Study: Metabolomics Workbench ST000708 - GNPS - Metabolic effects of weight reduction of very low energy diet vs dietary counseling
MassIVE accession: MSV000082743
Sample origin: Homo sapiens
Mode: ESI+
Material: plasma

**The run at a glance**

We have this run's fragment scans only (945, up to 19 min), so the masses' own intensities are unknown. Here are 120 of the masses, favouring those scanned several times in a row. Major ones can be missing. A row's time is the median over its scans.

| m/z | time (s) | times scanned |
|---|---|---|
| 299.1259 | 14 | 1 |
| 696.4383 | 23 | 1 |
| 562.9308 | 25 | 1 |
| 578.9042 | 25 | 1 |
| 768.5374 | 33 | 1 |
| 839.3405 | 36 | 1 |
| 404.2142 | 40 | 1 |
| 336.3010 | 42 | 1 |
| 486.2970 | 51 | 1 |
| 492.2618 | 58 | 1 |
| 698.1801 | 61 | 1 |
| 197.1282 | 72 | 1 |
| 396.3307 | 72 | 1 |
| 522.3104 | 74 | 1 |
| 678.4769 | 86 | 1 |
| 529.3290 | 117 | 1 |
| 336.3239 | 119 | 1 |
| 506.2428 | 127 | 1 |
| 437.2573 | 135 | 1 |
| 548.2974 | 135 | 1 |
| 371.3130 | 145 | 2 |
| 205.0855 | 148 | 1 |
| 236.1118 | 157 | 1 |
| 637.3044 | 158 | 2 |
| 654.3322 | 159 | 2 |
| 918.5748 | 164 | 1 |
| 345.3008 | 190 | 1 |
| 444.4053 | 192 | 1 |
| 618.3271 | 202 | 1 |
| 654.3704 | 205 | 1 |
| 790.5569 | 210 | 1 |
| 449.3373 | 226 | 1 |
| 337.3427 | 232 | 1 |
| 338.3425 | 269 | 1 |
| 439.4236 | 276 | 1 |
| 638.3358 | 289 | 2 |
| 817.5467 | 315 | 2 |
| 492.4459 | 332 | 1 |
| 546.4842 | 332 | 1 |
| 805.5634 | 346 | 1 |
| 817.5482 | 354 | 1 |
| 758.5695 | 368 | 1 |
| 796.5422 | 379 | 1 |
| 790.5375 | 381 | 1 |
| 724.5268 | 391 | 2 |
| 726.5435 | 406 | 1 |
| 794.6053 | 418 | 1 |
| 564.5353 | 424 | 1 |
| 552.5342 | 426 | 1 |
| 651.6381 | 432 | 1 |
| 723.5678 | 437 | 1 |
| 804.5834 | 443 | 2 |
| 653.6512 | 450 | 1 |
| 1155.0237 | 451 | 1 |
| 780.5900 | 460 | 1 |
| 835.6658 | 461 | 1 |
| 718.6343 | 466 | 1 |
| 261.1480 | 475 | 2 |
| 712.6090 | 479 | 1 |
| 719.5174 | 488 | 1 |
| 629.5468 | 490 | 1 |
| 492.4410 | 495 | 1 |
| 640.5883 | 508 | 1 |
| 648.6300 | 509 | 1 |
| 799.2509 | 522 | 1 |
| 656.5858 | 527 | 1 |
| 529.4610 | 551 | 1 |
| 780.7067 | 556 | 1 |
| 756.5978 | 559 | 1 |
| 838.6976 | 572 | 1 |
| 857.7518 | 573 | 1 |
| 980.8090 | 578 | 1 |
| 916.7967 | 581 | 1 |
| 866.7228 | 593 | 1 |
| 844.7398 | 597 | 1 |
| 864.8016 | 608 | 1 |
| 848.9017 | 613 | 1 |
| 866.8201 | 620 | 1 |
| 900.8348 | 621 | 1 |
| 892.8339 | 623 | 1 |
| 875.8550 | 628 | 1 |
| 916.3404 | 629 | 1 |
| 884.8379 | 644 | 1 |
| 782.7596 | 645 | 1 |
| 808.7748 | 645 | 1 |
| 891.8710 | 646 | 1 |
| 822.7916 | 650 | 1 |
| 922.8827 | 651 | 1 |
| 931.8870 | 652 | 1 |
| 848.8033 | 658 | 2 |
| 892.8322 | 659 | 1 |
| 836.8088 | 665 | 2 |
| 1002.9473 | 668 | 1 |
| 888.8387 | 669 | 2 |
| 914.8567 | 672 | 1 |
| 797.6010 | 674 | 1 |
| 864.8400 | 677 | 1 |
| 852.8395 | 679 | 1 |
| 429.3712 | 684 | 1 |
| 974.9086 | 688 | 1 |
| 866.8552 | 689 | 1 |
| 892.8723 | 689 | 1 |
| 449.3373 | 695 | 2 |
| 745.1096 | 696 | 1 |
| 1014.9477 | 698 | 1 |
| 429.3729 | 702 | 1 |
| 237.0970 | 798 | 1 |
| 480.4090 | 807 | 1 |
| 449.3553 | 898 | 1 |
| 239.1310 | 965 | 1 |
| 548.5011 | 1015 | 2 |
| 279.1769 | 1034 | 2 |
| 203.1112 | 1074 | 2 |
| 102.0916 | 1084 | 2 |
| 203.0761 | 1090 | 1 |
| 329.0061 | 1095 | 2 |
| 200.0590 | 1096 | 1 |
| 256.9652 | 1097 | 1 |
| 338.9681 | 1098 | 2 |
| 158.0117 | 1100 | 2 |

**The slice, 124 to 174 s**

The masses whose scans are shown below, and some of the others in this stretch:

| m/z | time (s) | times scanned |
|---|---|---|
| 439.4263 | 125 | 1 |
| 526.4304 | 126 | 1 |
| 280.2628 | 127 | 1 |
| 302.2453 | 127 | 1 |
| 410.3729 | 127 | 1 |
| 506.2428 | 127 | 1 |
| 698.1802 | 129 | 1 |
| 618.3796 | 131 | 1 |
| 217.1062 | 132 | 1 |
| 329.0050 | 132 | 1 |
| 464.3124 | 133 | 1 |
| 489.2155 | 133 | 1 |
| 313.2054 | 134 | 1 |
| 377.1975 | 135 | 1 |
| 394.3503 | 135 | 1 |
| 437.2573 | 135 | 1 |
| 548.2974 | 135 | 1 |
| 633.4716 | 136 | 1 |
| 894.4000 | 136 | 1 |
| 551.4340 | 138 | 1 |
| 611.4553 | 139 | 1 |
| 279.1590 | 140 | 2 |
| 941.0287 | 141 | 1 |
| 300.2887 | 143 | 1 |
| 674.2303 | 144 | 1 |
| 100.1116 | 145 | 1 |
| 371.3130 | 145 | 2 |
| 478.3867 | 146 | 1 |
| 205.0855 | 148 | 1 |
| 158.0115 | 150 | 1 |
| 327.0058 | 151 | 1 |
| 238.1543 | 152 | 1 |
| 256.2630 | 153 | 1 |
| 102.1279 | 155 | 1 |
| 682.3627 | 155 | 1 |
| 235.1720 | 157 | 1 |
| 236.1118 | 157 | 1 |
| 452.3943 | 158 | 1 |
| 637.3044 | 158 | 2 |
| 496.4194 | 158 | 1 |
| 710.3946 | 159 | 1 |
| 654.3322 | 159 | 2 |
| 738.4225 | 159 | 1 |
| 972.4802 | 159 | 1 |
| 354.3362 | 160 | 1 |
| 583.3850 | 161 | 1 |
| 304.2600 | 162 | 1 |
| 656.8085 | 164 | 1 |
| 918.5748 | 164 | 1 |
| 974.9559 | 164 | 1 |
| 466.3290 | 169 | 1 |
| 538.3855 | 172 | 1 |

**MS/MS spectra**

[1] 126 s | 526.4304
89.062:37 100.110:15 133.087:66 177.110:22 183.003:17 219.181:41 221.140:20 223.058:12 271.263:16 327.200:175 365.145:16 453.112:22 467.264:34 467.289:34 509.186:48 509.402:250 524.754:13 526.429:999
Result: Neutral losses: NH3 to 509.402. Likely formula C27H56O8 ([M+NH4]+, ion C27H60NO8+). This scan alone may not settle the call.

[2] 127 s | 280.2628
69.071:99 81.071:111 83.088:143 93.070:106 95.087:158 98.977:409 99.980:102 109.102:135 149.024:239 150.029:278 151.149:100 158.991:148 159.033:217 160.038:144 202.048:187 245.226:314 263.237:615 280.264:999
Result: Neutral losses: NH3 to 263.237, H2O + NH3 to 245.226. Peaks explained: 263.237 C18H31O+, 245.226 C18H29+, 151.149 C11H19+, 109.102 C8H13+, 93.070 C7H9+, 81.071 C6H9+. Tentative composition C18H34NO+.

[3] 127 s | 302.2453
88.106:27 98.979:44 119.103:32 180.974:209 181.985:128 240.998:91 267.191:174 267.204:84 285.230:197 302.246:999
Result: Ion formula C18H33NNaO+; adduct and structure open. Another ion of the same compound would help confirm this.

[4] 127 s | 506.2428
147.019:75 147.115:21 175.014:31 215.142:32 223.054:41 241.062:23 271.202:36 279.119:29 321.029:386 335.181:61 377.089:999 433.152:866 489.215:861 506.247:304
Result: Neutral losses: NH3 to 489.215. Assigned ions: 433.152 C19H31O7P2+, 377.089 C15H23O7P2+. Likely formula C23H38O7P2 ([M+NH4]+, ion C23H42NO7P2+).
Ranked candidates for C23H38O7P2 [M+NH4]+: CC(C)(C)c1cc(C(C)(C)C)c(OP2OCC3(CO2)COP(=O)(O)OC3)c(C(C)(C)C)c1 (in silico) 0.18 | none of these 0.82

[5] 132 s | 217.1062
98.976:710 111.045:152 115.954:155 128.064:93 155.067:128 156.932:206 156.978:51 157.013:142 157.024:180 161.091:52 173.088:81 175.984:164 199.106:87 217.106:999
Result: Low-mass fragments fit 161.091 C6H13N2O3+, 111.045 C6H7O2+. Formula: undetermined. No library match.

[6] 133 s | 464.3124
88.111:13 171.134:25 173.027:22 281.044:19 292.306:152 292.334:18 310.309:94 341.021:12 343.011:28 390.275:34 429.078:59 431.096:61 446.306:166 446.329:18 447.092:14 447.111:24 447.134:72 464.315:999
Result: Tentative composition C23H47NO6P+.

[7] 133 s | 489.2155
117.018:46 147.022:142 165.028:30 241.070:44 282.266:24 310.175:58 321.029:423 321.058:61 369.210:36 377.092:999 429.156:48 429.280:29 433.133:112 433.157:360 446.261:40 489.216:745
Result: Tentative composition C23H39O7P2+. Another ion of the same compound would help confirm this.

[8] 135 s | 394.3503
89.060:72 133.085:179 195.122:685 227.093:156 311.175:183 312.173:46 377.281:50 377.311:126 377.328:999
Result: Tentative composition C21H48NO5+. This scan alone may not settle the call.

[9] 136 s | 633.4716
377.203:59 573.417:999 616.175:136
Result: Candidate ion formulas, none certain: C38H65O7+, score 0.09. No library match.

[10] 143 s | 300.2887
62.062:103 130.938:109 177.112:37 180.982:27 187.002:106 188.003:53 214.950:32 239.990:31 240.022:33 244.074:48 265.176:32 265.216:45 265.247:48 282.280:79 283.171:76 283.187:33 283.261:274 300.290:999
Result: Neutral losses: NH3 to 283.261. Fragment formulas: 283.261 C18H35O2+, 282.280 C18H36NO+. Likely formula C18H37NO2 ([M+H]+, ion C18H38NO2+).

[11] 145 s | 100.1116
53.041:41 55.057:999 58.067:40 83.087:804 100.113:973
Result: Ion formula C6H14N+; adduct and structure open. This scan alone may not settle the call.

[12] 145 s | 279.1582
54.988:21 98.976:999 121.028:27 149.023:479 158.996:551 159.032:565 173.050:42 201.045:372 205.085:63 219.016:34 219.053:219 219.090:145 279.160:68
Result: Probably not a sample metabolite as such: calcium adduct ion, CaC10H27N2O4+.

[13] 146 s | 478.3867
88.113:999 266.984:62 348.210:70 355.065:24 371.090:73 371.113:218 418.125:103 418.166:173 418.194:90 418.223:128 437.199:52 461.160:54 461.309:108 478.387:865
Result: Tentative composition C29H52NO4+. This scan alone may not settle the call.

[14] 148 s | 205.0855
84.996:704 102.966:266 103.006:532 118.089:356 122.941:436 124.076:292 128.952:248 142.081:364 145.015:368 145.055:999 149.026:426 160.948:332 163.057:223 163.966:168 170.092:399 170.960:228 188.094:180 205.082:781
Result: Low-mass fragments fit 124.076 C7H10NO+. Formula: undetermined. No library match.

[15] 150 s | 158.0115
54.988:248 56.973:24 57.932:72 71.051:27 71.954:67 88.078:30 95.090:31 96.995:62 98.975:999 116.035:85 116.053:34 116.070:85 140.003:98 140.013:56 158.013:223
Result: Probably not a sample metabolite as such: calcium adduct ion, CaC2H6N4O2+.

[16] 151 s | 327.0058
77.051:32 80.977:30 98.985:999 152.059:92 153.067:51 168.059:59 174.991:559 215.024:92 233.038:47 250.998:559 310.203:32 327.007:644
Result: Tentative composition C9H19Cl3O4P+.

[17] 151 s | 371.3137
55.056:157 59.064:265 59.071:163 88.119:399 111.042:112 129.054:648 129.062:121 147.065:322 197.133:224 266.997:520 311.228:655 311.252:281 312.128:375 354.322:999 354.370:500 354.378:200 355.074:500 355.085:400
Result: Tentative composition C22H43O4+. This scan alone may not settle the call.

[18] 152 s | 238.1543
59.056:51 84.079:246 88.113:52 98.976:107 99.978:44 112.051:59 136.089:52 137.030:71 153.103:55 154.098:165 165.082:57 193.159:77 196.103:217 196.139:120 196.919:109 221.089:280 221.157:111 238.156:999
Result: Low-mass fragments fit 153.103 C8H13N2O+, 88.113 C5H14N+. Formula: undetermined. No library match.

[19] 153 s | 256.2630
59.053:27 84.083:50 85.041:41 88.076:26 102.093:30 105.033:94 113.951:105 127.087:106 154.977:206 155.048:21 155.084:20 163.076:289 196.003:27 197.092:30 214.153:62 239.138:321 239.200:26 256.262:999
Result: Tentative composition C16H34NO+.

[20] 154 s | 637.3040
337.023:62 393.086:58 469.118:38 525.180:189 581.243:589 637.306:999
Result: Neutral losses: C4H8 to 581.243. Tentative composition C33H51O8P2+. Another ion of the same compound would help confirm this.

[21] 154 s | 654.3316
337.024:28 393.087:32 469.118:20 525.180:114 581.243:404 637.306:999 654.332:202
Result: Neutral losses: NH3 to 637.306. Assigned product ions: 637.306 C33H51O8P2+, 581.243 C29H43O8P2+, 525.180 C25H35O8P2+. [M+NH4]+ of C33H50O8P2; best candidate, uncertain: CC(C)(C)c1ccc(OP2(=O)OCC3(CO2)COP(=O)(Oc2ccc(C(C)(C)C)cc2C(C)(C)C)OC3)c(C(C)(C)C)c1.
Ranked candidates for C33H50O8P2 [M+NH4]+: CC(C)(C)c1ccc(OP2(=O)OCC3(CO2)COP(=O)(Oc2ccc(C(C)(C)C)cc2C(C)(C)C)OC3)c(C(C)(C)C)c1 0.63 | none of these 0.37

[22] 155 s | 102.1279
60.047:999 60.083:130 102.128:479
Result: Tentative composition C6H16N+.

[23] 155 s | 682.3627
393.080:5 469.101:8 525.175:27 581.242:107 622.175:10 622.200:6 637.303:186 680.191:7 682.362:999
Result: Neutral losses: C2H7N to 637.303. Candidate ion formulas, none certain: C35H56NO10S+, score 0.11. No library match.

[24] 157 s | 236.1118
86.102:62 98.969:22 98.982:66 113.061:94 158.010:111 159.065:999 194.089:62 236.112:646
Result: Assigned product ions: 159.065 C7H11O4+, 113.061 C6H9O2+. [M+NH4]+ of C9H14O6; probably triacetin, CC(=O)OCC(COC(C)=O)OC(C)=O or a near isomer.
Ranked candidates for C9H14O6 [M+NH4]+: triacetin, CC(=O)OCC(COC(C)=O)OC(C)=O 0.39 | none of these 0.61

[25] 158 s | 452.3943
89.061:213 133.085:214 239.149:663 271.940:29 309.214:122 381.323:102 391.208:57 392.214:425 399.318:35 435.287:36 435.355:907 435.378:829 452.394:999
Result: Ion formula C24H54NO6+; adduct and structure open. This scan alone may not settle the call.

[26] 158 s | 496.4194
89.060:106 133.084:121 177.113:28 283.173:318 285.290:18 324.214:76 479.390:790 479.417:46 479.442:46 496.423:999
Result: Neutral losses: NH3 to 479.390. Tentative composition C26H58NO7+. This scan alone may not settle the call.

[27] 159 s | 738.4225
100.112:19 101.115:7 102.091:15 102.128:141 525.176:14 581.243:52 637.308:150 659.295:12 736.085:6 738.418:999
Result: Low-mass fragments fit 102.128 C6H16N+, 100.112 C6H14N+. Formula: undetermined. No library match.

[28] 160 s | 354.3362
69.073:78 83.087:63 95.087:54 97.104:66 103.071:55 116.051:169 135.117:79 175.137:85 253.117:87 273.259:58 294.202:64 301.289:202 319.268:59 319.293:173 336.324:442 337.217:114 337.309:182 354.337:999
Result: Neutral losses: NH3 to 337.309, H2O to 336.324. Tentative composition C22H44NO2+. This scan alone may not settle the call.

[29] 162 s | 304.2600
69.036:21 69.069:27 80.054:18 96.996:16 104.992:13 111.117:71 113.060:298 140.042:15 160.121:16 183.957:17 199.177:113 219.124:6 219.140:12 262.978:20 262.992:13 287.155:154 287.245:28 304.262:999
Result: Ion formula C18H35NNaO+; adduct and structure open. Another ion of the same compound would help confirm this.

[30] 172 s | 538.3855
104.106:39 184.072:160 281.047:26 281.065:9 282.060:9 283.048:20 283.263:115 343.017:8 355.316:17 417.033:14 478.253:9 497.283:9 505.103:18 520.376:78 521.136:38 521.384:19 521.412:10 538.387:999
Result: Assigned ions: 283.263 C18H35O2+, 184.072 C5H15NO4P+. [M+H]+ of LPC 19:0, C27H56NO7P (rule-based lipid annotation). Branching and the place of the chain on the backbone are not determined.

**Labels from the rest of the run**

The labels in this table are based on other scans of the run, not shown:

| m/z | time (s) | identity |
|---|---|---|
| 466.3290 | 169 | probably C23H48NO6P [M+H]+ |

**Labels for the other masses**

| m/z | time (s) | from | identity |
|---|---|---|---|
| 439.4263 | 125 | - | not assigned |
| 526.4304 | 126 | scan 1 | probably C27H56O8 [M+NH4]+ |
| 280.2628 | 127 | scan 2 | tentatively C18H34NO+ |
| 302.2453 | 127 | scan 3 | probably C18H33NNaO+ |
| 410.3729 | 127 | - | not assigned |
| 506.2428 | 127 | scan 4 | probably C23H38O7P2 [M+NH4]+ |
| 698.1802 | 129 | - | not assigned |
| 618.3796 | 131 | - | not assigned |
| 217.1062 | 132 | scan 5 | not assigned |
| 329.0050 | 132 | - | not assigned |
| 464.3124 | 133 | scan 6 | tentatively C23H47NO6P+ |
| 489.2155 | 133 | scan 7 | tentatively C23H39O7P2+ |
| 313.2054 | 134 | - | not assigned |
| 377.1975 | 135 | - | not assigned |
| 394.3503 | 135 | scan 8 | tentatively C21H48NO5+ |
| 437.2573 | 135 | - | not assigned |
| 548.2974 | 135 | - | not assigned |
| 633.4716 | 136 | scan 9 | not assigned |
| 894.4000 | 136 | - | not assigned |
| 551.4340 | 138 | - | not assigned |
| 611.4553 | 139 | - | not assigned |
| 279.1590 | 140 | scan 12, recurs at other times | probably a calcium adduct ion (perhaps background, or a peak's tail) |
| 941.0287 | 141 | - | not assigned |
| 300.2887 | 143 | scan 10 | probably C18H37NO2 [M+H]+ |
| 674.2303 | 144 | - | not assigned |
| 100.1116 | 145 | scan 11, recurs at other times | probably C6H14N+ (perhaps background, or a peak's tail) |
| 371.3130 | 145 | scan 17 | tentatively C22H43O4+ |
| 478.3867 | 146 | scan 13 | tentatively C29H52NO4+ |
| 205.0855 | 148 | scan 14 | not assigned |
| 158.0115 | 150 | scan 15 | probably a calcium adduct ion |
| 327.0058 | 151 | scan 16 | tentatively C9H19Cl3O4P+ |
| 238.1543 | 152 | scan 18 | not assigned |
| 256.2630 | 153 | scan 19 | tentatively C16H34NO+ |
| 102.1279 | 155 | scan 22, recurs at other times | tentatively C6H16N+ (perhaps background, or a peak's tail) |
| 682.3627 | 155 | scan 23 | not assigned |
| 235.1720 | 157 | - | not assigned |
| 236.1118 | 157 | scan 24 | likely triacetin or an isomer, C9H14O6 [M+NH4]+ |
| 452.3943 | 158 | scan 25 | probably C24H54NO6+ |
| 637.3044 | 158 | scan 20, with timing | probably [M+H]+ of the molecule that gives 654.3322 (C33H50O8P2), usually a lab contaminant |
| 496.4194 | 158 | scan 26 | tentatively C26H58NO7+ |
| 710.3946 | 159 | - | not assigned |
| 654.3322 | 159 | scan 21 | tentatively CC(C)(C)c1ccc(OP2(=O)OCC3(CO2)COP(=O)(Oc2ccc(C(C)(C)C)cc2C(C)(C)C)OC3)c(C(C)(C)C)c1, C33H50O8P2 [M+NH4]+, usually a lab contaminant |
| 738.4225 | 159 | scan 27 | not assigned |
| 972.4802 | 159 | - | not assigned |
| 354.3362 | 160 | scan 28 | tentatively C22H44NO2+ |
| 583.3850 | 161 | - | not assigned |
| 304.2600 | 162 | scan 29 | probably C18H35NNaO+ |
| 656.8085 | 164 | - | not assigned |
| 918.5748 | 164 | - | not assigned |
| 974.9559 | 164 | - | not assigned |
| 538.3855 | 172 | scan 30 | LPC 19:0, C27H56NO7P [M+H]+ |

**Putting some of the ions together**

- At 159 s, 2 masses probably come from one molecule, tentatively CC(C)(C)c1ccc(OP2(=O)OCC3(CO2)COP(=O)(Oc2ccc(C(C)(C)C)cc2C(C)(C)C)OC3)c(C(C)(C)C)c1 (C33H50O8P2), usually a lab contaminant: 654.3322 [M+NH4]+ and 637.3044 [M+H]+.